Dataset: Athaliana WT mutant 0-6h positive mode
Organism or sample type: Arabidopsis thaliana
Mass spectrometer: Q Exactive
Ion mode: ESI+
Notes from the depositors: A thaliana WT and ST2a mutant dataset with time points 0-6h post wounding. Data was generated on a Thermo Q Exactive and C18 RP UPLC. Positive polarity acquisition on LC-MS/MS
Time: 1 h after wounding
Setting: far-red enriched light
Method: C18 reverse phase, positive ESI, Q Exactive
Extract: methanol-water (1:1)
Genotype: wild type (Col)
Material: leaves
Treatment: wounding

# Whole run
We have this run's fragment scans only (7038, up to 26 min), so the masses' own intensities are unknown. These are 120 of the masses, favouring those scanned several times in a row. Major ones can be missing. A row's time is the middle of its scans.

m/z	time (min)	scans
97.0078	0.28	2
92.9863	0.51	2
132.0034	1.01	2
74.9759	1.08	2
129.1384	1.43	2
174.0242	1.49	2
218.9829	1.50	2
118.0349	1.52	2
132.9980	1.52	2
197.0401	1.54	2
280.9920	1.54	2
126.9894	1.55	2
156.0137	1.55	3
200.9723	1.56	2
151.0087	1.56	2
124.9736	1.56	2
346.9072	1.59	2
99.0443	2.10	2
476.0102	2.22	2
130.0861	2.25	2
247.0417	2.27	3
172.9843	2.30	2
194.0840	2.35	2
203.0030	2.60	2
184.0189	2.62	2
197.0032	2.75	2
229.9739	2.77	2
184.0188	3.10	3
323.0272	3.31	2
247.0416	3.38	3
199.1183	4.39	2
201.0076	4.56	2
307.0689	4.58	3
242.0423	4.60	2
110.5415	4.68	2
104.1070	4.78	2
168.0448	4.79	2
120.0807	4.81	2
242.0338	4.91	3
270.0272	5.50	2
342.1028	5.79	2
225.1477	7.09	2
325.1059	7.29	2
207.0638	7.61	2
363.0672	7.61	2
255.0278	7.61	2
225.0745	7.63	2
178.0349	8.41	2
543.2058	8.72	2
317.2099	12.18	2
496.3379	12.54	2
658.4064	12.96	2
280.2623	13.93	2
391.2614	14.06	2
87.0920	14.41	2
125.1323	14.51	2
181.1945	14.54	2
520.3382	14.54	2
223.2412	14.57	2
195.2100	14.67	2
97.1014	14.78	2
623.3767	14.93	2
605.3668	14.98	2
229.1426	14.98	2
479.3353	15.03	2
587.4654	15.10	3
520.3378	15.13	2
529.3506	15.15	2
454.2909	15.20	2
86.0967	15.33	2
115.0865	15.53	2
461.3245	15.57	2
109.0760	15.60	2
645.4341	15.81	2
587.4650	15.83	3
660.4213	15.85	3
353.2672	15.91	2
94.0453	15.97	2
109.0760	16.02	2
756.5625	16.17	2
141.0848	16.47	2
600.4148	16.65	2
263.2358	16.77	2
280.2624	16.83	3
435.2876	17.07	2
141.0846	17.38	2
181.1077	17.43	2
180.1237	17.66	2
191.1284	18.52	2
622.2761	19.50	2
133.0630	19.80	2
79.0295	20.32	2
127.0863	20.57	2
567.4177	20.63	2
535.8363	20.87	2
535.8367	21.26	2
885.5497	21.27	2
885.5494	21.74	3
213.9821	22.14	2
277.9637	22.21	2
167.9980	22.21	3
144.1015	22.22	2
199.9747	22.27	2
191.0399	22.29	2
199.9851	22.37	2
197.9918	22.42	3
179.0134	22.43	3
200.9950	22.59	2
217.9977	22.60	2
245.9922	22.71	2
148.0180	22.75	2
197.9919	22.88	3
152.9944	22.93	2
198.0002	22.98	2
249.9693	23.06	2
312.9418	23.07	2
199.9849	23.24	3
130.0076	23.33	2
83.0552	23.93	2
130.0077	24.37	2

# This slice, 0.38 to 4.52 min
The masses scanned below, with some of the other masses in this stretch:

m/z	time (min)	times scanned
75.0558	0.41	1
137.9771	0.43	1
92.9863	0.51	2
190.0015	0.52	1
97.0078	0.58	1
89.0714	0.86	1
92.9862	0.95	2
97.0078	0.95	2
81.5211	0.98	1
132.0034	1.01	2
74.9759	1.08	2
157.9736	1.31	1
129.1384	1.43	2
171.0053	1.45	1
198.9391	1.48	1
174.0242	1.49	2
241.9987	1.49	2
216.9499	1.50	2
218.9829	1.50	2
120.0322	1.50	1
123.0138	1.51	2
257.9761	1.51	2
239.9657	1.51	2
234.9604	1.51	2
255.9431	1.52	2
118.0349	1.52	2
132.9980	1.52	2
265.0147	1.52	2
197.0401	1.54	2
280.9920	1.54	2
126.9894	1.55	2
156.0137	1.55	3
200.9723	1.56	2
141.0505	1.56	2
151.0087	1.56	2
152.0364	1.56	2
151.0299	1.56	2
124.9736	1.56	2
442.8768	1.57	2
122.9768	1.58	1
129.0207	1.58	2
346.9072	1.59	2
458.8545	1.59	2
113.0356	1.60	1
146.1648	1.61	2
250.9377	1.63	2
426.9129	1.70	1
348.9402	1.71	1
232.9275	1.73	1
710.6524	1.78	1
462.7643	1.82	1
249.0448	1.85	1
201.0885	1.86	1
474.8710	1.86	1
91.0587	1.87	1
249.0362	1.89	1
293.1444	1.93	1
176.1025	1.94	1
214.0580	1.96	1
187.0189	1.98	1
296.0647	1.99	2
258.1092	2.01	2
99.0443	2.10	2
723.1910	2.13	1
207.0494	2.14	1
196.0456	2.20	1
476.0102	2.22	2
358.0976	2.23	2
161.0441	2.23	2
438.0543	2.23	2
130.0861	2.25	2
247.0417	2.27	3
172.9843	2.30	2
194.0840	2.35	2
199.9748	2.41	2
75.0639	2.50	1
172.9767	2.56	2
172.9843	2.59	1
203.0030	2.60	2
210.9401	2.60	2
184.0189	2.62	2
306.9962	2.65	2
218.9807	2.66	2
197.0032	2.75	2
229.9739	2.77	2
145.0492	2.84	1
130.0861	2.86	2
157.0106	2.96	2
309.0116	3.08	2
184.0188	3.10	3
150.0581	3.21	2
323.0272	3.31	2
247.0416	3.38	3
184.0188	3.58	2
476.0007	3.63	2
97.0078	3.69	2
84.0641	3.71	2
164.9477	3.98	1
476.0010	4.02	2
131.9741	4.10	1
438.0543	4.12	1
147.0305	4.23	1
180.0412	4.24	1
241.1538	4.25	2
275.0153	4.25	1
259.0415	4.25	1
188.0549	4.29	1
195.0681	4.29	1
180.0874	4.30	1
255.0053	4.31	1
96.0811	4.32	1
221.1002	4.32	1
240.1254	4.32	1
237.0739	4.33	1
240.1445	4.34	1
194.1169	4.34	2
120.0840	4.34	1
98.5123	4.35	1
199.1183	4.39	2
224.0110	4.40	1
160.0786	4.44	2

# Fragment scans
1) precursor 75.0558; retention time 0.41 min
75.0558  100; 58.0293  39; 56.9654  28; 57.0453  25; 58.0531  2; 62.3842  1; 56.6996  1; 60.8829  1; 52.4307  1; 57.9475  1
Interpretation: Ion formula probably C2H7N2O+. Confidence 0.83.
Peak formulas, by exact mass: 57.0453 C2H5N2+ loss of H2O; 58.0293 C2H4NO+ loss of NH3; 75.0558 precursor
Possible structures for C2H6N2O [M+H]+ (probability): Acethydrazide, CC(=O)NN, p=0.11; 1-hydroxyaziridin-2-amine, NC1CN1O, p=0.11; Methylurea, CNC(N)=O, p=0.06; 3-aminoaziridin-2-ol, NC1NC1O, p=0.06; none of these, p=0.66

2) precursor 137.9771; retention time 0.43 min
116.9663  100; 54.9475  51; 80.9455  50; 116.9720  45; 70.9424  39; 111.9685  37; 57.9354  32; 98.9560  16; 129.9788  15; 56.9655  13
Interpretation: Reads as inorganic or metal-containing ion. Confidence 0.80.

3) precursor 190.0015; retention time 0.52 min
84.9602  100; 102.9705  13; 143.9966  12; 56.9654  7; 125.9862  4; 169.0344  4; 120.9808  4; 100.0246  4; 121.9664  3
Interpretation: Reads as inorganic or metal-containing ion. Confidence 0.80.

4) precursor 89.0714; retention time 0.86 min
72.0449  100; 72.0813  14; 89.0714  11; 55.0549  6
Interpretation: Neutral losses: NH3 to 72.0449. By mass alone: 72.0449 C3H6NO+. No confident formula. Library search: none.

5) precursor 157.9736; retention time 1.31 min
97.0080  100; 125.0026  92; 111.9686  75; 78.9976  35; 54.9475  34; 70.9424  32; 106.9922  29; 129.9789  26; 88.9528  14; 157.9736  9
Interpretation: Neutral losses: CO to 129.9789, CH2O2 to 111.9686. No confident formula. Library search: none.

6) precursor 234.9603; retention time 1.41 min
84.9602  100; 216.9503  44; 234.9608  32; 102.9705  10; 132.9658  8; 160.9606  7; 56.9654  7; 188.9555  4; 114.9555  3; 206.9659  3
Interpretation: Reads as inorganic or metal-containing ion. Confidence 0.80.

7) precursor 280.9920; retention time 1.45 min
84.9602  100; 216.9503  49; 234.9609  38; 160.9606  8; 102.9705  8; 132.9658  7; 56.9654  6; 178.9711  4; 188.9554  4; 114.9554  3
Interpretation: Reads as inorganic or metal-containing ion. Confidence 0.80.

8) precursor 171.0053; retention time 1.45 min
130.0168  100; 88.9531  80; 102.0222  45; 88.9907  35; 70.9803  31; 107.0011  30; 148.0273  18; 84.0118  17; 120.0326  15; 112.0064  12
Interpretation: Likely calcium adduct ion: CaC2H8N2O3Na+. Confidence 0.55.

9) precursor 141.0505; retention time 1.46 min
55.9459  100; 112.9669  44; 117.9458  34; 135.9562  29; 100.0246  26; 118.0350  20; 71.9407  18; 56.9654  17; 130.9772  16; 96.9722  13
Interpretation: No confident formula. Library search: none.

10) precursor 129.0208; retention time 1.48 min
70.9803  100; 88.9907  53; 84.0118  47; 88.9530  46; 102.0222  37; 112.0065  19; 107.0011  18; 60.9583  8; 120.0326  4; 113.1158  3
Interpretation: Likely calcium adduct ion: CaC2H7N3O+. Confidence 0.54.

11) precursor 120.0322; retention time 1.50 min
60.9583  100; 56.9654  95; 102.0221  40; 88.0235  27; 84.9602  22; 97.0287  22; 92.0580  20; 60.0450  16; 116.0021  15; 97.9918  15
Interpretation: Likely calcium adduct ion: CaC2H10NO2+. Confidence 0.66.

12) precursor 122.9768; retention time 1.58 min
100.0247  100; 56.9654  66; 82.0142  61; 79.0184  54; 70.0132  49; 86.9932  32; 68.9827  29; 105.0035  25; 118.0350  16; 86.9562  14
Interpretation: Neutral losses: 2 H2O to 86.9562. No confident formula. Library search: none.

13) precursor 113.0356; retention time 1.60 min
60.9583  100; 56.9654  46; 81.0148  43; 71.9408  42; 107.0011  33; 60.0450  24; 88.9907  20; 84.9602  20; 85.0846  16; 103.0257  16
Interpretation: No confident formula. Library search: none.

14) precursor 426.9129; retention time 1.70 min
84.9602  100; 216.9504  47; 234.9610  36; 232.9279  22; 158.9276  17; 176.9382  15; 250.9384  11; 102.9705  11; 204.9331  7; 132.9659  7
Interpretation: Reads as inorganic or metal-containing ion. Confidence 0.80.

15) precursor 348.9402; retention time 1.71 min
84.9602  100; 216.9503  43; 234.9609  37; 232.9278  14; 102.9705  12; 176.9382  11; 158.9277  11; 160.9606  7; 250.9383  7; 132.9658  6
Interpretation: Reads as inorganic or metal-containing ion. Confidence 0.80.

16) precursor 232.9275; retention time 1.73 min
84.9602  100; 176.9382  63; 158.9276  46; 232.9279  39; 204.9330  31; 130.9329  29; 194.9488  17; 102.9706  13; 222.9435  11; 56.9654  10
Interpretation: Reads as inorganic or metal-containing ion. Confidence 0.80.

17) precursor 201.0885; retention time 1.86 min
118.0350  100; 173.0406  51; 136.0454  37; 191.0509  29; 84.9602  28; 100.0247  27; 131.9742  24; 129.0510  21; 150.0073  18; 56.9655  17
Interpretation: No confident formula. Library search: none.

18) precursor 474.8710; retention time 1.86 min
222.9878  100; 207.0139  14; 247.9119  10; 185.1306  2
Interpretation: Reads as inorganic or metal-containing ion. Confidence 0.80.

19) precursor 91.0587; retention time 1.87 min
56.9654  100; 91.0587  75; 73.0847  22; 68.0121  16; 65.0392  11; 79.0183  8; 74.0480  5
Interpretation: No confident formula. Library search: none.

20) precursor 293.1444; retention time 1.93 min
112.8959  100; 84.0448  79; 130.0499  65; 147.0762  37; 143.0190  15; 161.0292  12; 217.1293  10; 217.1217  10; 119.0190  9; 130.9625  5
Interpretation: Ion formula probably C10H21N4O6+. Another ion of the same compound would help confirm this. Confidence 0.86.
Peak formulas, by exact mass: 84.0448 C4H6NO+; 130.0499 C5H8NO3+ loss of C5H13N3O3; 147.0762 C5H11N2O3+ loss of C5H10N2O3; 217.1293 C8H17N4O3+ loss of C2H4O3

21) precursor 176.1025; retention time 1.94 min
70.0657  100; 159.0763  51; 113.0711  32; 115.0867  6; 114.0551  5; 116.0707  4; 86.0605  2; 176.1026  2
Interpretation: [M+H]+ of Citrulline (C6H13N3O3); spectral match. N=C(O)NCCCC(N)C(=O)O. Class: Organic acids and derivatives > Carboxylic acids and derivatives.
Peak formulas, by exact mass: 70.0657 C4H8N+ loss of C2H6N2O3; 113.0711 C5H9N2O+ loss of CH5NO2; 114.0551 C5H8NO2+ loss of CH6N2O; 115.0867 C5H11N2O+ loss of CH3NO2; 116.0707 C5H10NO2+ loss of CH4N2O; 159.0763 C6H11N2O3+ loss of NH3; 176.1026 precursor

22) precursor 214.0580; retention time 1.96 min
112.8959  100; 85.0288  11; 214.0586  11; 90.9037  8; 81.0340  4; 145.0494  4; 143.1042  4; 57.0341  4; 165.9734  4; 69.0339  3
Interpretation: Appears at about the same time as scan 21, and the two masses fit one molecule, C6H13N3O3, as [M+H]+ there and [M+K]+ here. So this ion is probably C6H13KN3O3+.

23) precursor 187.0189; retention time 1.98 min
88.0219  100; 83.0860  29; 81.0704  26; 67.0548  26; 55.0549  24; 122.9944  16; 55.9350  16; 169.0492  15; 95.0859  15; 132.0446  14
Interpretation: By mass alone: 67.0548 C5H7+, 55.0549 C4H7+. No confident formula. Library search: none.

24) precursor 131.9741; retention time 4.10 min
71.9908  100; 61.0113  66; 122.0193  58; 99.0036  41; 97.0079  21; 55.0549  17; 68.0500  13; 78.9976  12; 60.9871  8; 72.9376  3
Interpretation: No confident formula. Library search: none.

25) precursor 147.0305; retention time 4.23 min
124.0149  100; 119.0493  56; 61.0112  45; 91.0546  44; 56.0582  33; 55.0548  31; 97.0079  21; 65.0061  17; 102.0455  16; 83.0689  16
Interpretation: By mass alone: 55.0548 C4H7+. No confident formula. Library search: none.

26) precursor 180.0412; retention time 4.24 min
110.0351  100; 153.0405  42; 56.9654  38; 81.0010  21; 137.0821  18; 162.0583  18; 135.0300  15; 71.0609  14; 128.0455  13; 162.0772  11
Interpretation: By mass alone: 110.0351 C4H4N3O+. No confident formula. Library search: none.

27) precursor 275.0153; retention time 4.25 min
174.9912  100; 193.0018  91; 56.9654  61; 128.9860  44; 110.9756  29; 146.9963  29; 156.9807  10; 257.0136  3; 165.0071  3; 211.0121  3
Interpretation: Likely calcium adduct ion: CaC4H13NO10+. Confidence 0.76.

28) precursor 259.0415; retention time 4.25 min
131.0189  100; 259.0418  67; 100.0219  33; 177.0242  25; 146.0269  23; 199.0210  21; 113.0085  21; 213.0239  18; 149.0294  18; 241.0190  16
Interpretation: C8H12NaO8+; most likely C8H12O8 as [M+Na]+. No structure assigned.

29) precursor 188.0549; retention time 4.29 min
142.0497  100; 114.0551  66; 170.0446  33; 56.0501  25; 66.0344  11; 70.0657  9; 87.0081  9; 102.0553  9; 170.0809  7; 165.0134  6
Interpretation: Composition C7H10NO5+; not identified further. Confidence 1.00. Class: Carboxylic acids and derivatives.
Peak formulas, by exact mass: 56.0501 C3H6N+ loss of C4H4O5; 66.0344 C4H4N+ loss of C3H6O5; 70.0657 C4H8N+ loss of C3H2O5; 87.0081 C3H3O3+ loss of C4H7NO2; 102.0553 C4H8NO2+ loss of C3H2O3; 114.0551 C5H8NO2+ loss of C2H2O3; 142.0497 C6H8NO3+ loss of CH2O2; 170.0446 C7H8NO4+ loss of H2O

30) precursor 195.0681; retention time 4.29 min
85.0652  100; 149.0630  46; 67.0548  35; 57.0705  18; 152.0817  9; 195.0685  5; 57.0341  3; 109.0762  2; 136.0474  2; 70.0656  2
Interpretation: C7H15O4S+; most likely C7H14O4S as [M+H]+. No structure assigned. Confidence 0.92. Class: Hydroxy acids and derivatives.
Peak formulas, by exact mass: 57.0705 C4H9+ loss of C3H6O4S; 67.0548 C5H7+; 85.0652 C5H9O+ loss of C2H6O3S; 149.0630 C6H13O2S+ loss of CH2O2; 195.0685 precursor
Possible structures for C7H14O4S [M+H]+ (probability): CS(=O)CCCCC(O)C(=O)O (in silico), p=0.17; none of these, p=0.83

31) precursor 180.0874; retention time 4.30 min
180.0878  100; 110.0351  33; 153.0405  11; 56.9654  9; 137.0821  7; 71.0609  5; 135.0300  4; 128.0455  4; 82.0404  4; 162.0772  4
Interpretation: C7H10N5O+; most likely C7H9N5O as [M+H]+. No structure assigned. Confidence 0.99. Class: Imidazopyrimidines.
Peak formulas, by exact mass: 71.0609 C3H7N2+ loss of C4H3N3O; 82.0404 C3H4N3+ loss of C4H6N2O; 110.0351 C4H4N3O+ loss of C3H6N2; 135.0300 C5H3N4O+ loss of C2H7N; 137.0821 C6H9N4+ loss of HNCO; 162.0772 C7H8N5+ loss of H2O; 180.0878 precursor
Possible structures for C7H9N5O [M+H]+ (probability): CN(C)c1nc2nc[nH]c2c(=O)[nH]1, p=0.51; none of these, p=0.49

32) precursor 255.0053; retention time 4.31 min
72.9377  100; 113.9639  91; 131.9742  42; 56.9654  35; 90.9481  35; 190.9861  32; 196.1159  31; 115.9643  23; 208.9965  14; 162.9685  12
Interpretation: Reads as inorganic or metal-containing ion. Confidence 0.80.

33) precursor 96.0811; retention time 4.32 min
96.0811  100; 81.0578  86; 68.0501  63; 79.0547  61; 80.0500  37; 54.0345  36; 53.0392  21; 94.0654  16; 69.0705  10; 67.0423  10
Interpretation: Composition C6H10N+; not identified further. Confidence 0.91.
Peak formulas, by exact mass: 53.0392 C4H5+ loss of C2H5N; 54.0345 C3H4N+ loss of C3H6; 68.0501 C4H6N+ loss of C2H4; 69.0705 C5H9+ loss of HCN; 79.0547 C6H7+ loss of NH3; 80.0500 C5H6N+ loss of CH4; 96.0811 precursor

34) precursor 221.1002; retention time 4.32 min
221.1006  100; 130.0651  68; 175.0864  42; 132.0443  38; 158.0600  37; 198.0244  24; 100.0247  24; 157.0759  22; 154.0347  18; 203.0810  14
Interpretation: Composition C8H14N4NaO2+; not identified further. Another ion of the same compound would help confirm this. Much of the strong signal is not assigned to this ion.

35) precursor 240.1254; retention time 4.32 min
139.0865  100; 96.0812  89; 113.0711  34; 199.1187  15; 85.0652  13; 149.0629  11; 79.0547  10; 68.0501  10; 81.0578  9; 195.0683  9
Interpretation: Neutral losses: C3H9NO2 to 149.0629. By mass alone: 96.0812 C6H10N+, 85.0652 C5H9O+, 79.0547 C6H7+, 68.0501 C4H6N+. No confident formula. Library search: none.

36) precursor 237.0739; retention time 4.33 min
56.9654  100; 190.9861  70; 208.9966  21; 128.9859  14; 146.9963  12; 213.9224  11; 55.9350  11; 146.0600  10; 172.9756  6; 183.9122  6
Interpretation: Composition C8H14KN4O2+; not identified further. Another ion of the same compound would help confirm this. Much of the strong signal is not assigned to this ion.

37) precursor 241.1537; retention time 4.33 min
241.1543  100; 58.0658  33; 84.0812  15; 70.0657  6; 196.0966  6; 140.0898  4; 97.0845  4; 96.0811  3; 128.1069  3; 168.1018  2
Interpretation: Composition C12H21N2O3+; not identified further. Confidence 1.00. Class: Carboxylic acids and derivatives.
Peak formulas, by exact mass: 58.0658 C3H8N+ loss of C9H13NO3; 70.0657 C4H8N+ loss of C8H13NO3; 84.0812 C5H10N+ loss of C7H11NO3; 96.0811 C6H10N+ loss of C6H11NO3; 128.1069 C7H14NO+ loss of C5H7NO2; 168.1018 C9H14NO2+ loss of C3H7NO; 196.0966 C10H14NO3+ loss of C2H7N; 241.1543 precursor

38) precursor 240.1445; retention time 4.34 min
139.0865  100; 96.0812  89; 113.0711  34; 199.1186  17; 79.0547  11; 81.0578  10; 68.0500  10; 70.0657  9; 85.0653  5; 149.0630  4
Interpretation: Composition C10H18N5O2+; not identified further. Another ion of the same compound would help confirm this. Confidence 0.97.
Peak formulas, by exact mass: 68.0500 C4H6N+ loss of C6H12N4O2; 70.0657 C4H8N+ loss of C6H10N4O2; 79.0547 C6H7+ loss of C4H11N5O2; 85.0653 C5H9O+ loss of C5H9N5O; 96.0812 C6H10N+ loss of C4H8N4O2; 113.0711 C5H9N2O+ loss of C5H9N3O; 139.0865 C7H11N2O+ loss of C3H7N3O; 199.1186 C8H15N4O2+ loss of C2H3N

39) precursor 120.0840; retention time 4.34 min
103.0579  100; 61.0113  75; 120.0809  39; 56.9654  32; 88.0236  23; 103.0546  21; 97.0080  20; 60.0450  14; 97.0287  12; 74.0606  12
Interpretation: Ion formula probably C5H14NS+. The call may need more than this one scan. Confidence 0.84.
Peak formulas, by exact mass: 61.0113 C2H5S+ loss of C3H9N; 103.0579 C5H11S+ loss of NH3

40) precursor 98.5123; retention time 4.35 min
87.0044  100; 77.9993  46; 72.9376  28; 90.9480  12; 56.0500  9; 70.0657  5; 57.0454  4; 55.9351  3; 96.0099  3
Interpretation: No confident formula. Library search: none.

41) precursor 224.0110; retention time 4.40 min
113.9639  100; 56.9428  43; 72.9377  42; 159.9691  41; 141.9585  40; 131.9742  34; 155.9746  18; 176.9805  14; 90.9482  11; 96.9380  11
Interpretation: Reads as inorganic or metal-containing ion. Confidence 0.80.

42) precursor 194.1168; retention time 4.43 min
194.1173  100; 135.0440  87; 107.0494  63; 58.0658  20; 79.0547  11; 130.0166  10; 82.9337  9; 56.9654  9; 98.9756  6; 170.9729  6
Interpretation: Composition C11H16NO2+; not identified further. Confidence 1.00.
Peak formulas, by exact mass: 58.0658 C3H8N+ loss of C8H8O2; 79.0547 C6H7+ loss of C5H9NO2; 107.0494 C7H7O+ loss of C4H9NO; 135.0440 C8H7O2+ loss of C3H9N; 194.1173 precursor
Possible structures for C11H16NO2 [M]+ (probability): (4-carboxyphenyl)methyl-trimethylazanium, C[N+](C)(C)Cc1ccc(C(=O)O)cc1, p=0.19; C[N+](C)(C)CC(=O)c1ccc(O)cc1 (in silico), p=0.05; none of these, p=0.76

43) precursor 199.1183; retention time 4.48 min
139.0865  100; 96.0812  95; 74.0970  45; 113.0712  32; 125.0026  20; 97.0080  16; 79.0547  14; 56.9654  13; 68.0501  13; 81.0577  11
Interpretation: C8H15N4O2+; most likely C8H14N4O2 as [M+H]+. No structure assigned. Confidence 0.81.
Peak formulas, by exact mass: 68.0501 C4H6N+ loss of C4H9N3O2; 74.0970 C4H12N+ loss of C4H3N3O2; 79.0547 C6H7+ loss of C2H8N4O2; 96.0812 C6H10N+ loss of C2H5N3O2; 113.0712 C5H9N2O+ loss of C3H6N2O; 139.0865 C7H11N2O+ loss of CH4N2O

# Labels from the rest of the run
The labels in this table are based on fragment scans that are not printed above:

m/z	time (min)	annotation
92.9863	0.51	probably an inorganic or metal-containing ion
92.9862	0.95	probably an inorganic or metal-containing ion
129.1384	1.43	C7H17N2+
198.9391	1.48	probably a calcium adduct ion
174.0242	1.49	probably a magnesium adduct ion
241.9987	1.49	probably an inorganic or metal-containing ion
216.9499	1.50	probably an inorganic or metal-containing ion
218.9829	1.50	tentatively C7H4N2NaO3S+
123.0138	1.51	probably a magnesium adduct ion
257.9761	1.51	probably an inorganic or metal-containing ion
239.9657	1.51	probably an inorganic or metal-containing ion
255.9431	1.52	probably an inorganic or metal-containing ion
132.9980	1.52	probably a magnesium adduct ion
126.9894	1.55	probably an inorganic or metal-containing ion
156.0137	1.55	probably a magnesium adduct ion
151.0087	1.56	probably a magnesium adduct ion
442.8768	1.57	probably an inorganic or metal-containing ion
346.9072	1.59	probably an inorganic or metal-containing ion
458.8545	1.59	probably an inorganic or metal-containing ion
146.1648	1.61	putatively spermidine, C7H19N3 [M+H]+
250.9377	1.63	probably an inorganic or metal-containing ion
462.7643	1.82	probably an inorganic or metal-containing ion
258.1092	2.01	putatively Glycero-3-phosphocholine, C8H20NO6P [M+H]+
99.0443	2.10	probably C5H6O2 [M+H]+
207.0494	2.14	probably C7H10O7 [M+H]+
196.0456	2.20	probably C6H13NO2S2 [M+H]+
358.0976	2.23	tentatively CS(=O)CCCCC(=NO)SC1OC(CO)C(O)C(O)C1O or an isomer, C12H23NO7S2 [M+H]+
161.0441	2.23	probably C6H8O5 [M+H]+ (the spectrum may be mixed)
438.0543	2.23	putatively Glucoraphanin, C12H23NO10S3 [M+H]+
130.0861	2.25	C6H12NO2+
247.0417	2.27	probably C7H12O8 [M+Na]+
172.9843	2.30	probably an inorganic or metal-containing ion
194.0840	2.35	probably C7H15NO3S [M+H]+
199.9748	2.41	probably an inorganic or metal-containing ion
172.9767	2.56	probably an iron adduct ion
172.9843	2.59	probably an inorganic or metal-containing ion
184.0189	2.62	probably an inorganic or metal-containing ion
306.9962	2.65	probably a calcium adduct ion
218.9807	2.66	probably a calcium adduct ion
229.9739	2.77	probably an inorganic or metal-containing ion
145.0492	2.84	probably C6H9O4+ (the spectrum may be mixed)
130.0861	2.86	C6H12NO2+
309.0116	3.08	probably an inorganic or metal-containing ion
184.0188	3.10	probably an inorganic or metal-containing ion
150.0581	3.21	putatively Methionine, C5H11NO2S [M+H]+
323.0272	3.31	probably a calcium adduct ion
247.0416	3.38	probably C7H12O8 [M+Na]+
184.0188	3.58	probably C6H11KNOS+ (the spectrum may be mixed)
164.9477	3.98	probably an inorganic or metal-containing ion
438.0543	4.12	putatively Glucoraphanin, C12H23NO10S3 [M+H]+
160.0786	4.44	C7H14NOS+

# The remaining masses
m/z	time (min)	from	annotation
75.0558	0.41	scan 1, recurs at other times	tentatively C2H7N2O+ (perhaps background, or a peak's tail)
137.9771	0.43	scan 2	probably an inorganic or metal-containing ion
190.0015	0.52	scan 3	probably an inorganic or metal-containing ion
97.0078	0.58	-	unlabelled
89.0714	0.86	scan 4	unlabelled
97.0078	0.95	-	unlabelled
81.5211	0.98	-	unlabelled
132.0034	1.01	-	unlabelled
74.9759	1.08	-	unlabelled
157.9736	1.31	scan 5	unlabelled
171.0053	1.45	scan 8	probably a calcium adduct ion
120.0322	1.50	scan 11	probably a calcium adduct ion
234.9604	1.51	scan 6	probably an inorganic or metal-containing ion
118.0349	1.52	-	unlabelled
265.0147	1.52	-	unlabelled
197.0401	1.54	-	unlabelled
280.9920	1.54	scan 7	probably an inorganic or metal-containing ion
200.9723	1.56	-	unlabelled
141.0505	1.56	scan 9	unlabelled
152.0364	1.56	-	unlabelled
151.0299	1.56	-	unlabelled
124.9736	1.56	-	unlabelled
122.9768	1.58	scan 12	unlabelled
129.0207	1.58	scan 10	probably a calcium adduct ion
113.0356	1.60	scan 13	unlabelled
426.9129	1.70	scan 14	probably an inorganic or metal-containing ion
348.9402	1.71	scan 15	probably an inorganic or metal-containing ion
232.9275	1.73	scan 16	probably an inorganic or metal-containing ion
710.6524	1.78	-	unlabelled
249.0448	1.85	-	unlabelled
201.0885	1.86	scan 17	unlabelled
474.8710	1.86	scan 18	probably an inorganic or metal-containing ion
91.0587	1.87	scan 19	unlabelled
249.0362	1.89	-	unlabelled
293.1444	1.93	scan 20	tentatively C10H21N4O6+
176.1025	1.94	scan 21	putatively Citrulline, C6H13N3O3 [M+H]+
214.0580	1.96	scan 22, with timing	probably [M+K]+ of the molecule that gives 176.1025 (putatively Citrulline)
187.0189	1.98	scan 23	unlabelled
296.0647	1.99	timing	probably [M+K]+ of the molecule that gives 258.1092 (putatively Glycero-3-phosphocholine)
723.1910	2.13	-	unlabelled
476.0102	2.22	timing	probably [M+K]+ of the molecule that gives 438.0543 (putatively Glucoraphanin)
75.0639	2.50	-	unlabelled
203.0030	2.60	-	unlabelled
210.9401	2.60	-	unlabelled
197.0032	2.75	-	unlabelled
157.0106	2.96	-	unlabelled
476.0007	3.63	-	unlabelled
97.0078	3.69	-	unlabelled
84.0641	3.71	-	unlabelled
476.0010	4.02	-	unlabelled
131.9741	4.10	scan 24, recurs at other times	unlabelled (perhaps background, or a peak's tail)
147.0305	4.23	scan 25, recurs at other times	unlabelled (perhaps background, or a peak's tail)
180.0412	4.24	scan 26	unlabelled
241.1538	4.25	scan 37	C12H21N2O3+
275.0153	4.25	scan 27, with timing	probably [M+K]+ of the molecule that gives 259.0415 (C8H12O8)
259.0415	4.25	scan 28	probably C8H12O8 [M+Na]+
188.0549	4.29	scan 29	C7H10NO5+
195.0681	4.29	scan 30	probably C7H14O4S [M+H]+
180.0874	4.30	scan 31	probably C7H9N5O [M+H]+
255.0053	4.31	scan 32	probably an inorganic or metal-containing ion
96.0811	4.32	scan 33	C6H10N+
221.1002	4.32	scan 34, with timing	probably [M+Na]+ of the molecule that gives 199.1183 (C8H14N4O2)
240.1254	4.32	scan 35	unlabelled
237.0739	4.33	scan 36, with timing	probably [M+K]+ of the molecule that gives 199.1183 (C8H14N4O2)
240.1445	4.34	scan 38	probably C10H18N5O2+
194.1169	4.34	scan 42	C11H16NO2+
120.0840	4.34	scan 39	tentatively C5H14NS+
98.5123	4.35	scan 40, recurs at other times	unlabelled (perhaps background, or a peak's tail)
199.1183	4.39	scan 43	probably C8H14N4O2 [M+H]+
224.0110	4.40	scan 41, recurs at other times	probably an inorganic or metal-containing ion (perhaps background, or a peak's tail)

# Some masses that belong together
- At 1.94 min, 2 masses probably come from one molecule, putatively Citrulline (C6H13N3O3): 176.1025 [M+H]+ and 214.0580 [M+K]+.
- At 2.01 min, 2 masses probably come from one molecule, putatively Glycero-3-phosphocholine (C8H20NO6P): 258.1092 [M+H]+ and 296.0647 [M+K]+.
- At 2.23 min, 2 masses probably come from one molecule, putatively Glucoraphanin (C12H23NO10S3): 438.0543 [M+H]+ and 476.0102 [M+K]+.
- At 4.25 min, 2 masses probably come from one molecule, C8H12O8: 259.0415 [M+Na]+ and 275.0153 [M+K]+.
- At 4.39 min, 3 masses probably come from one molecule, C8H14N4O2: 199.1183 [M+H]+, 221.1002 [M+Na]+ and 237.0739 [M+K]+.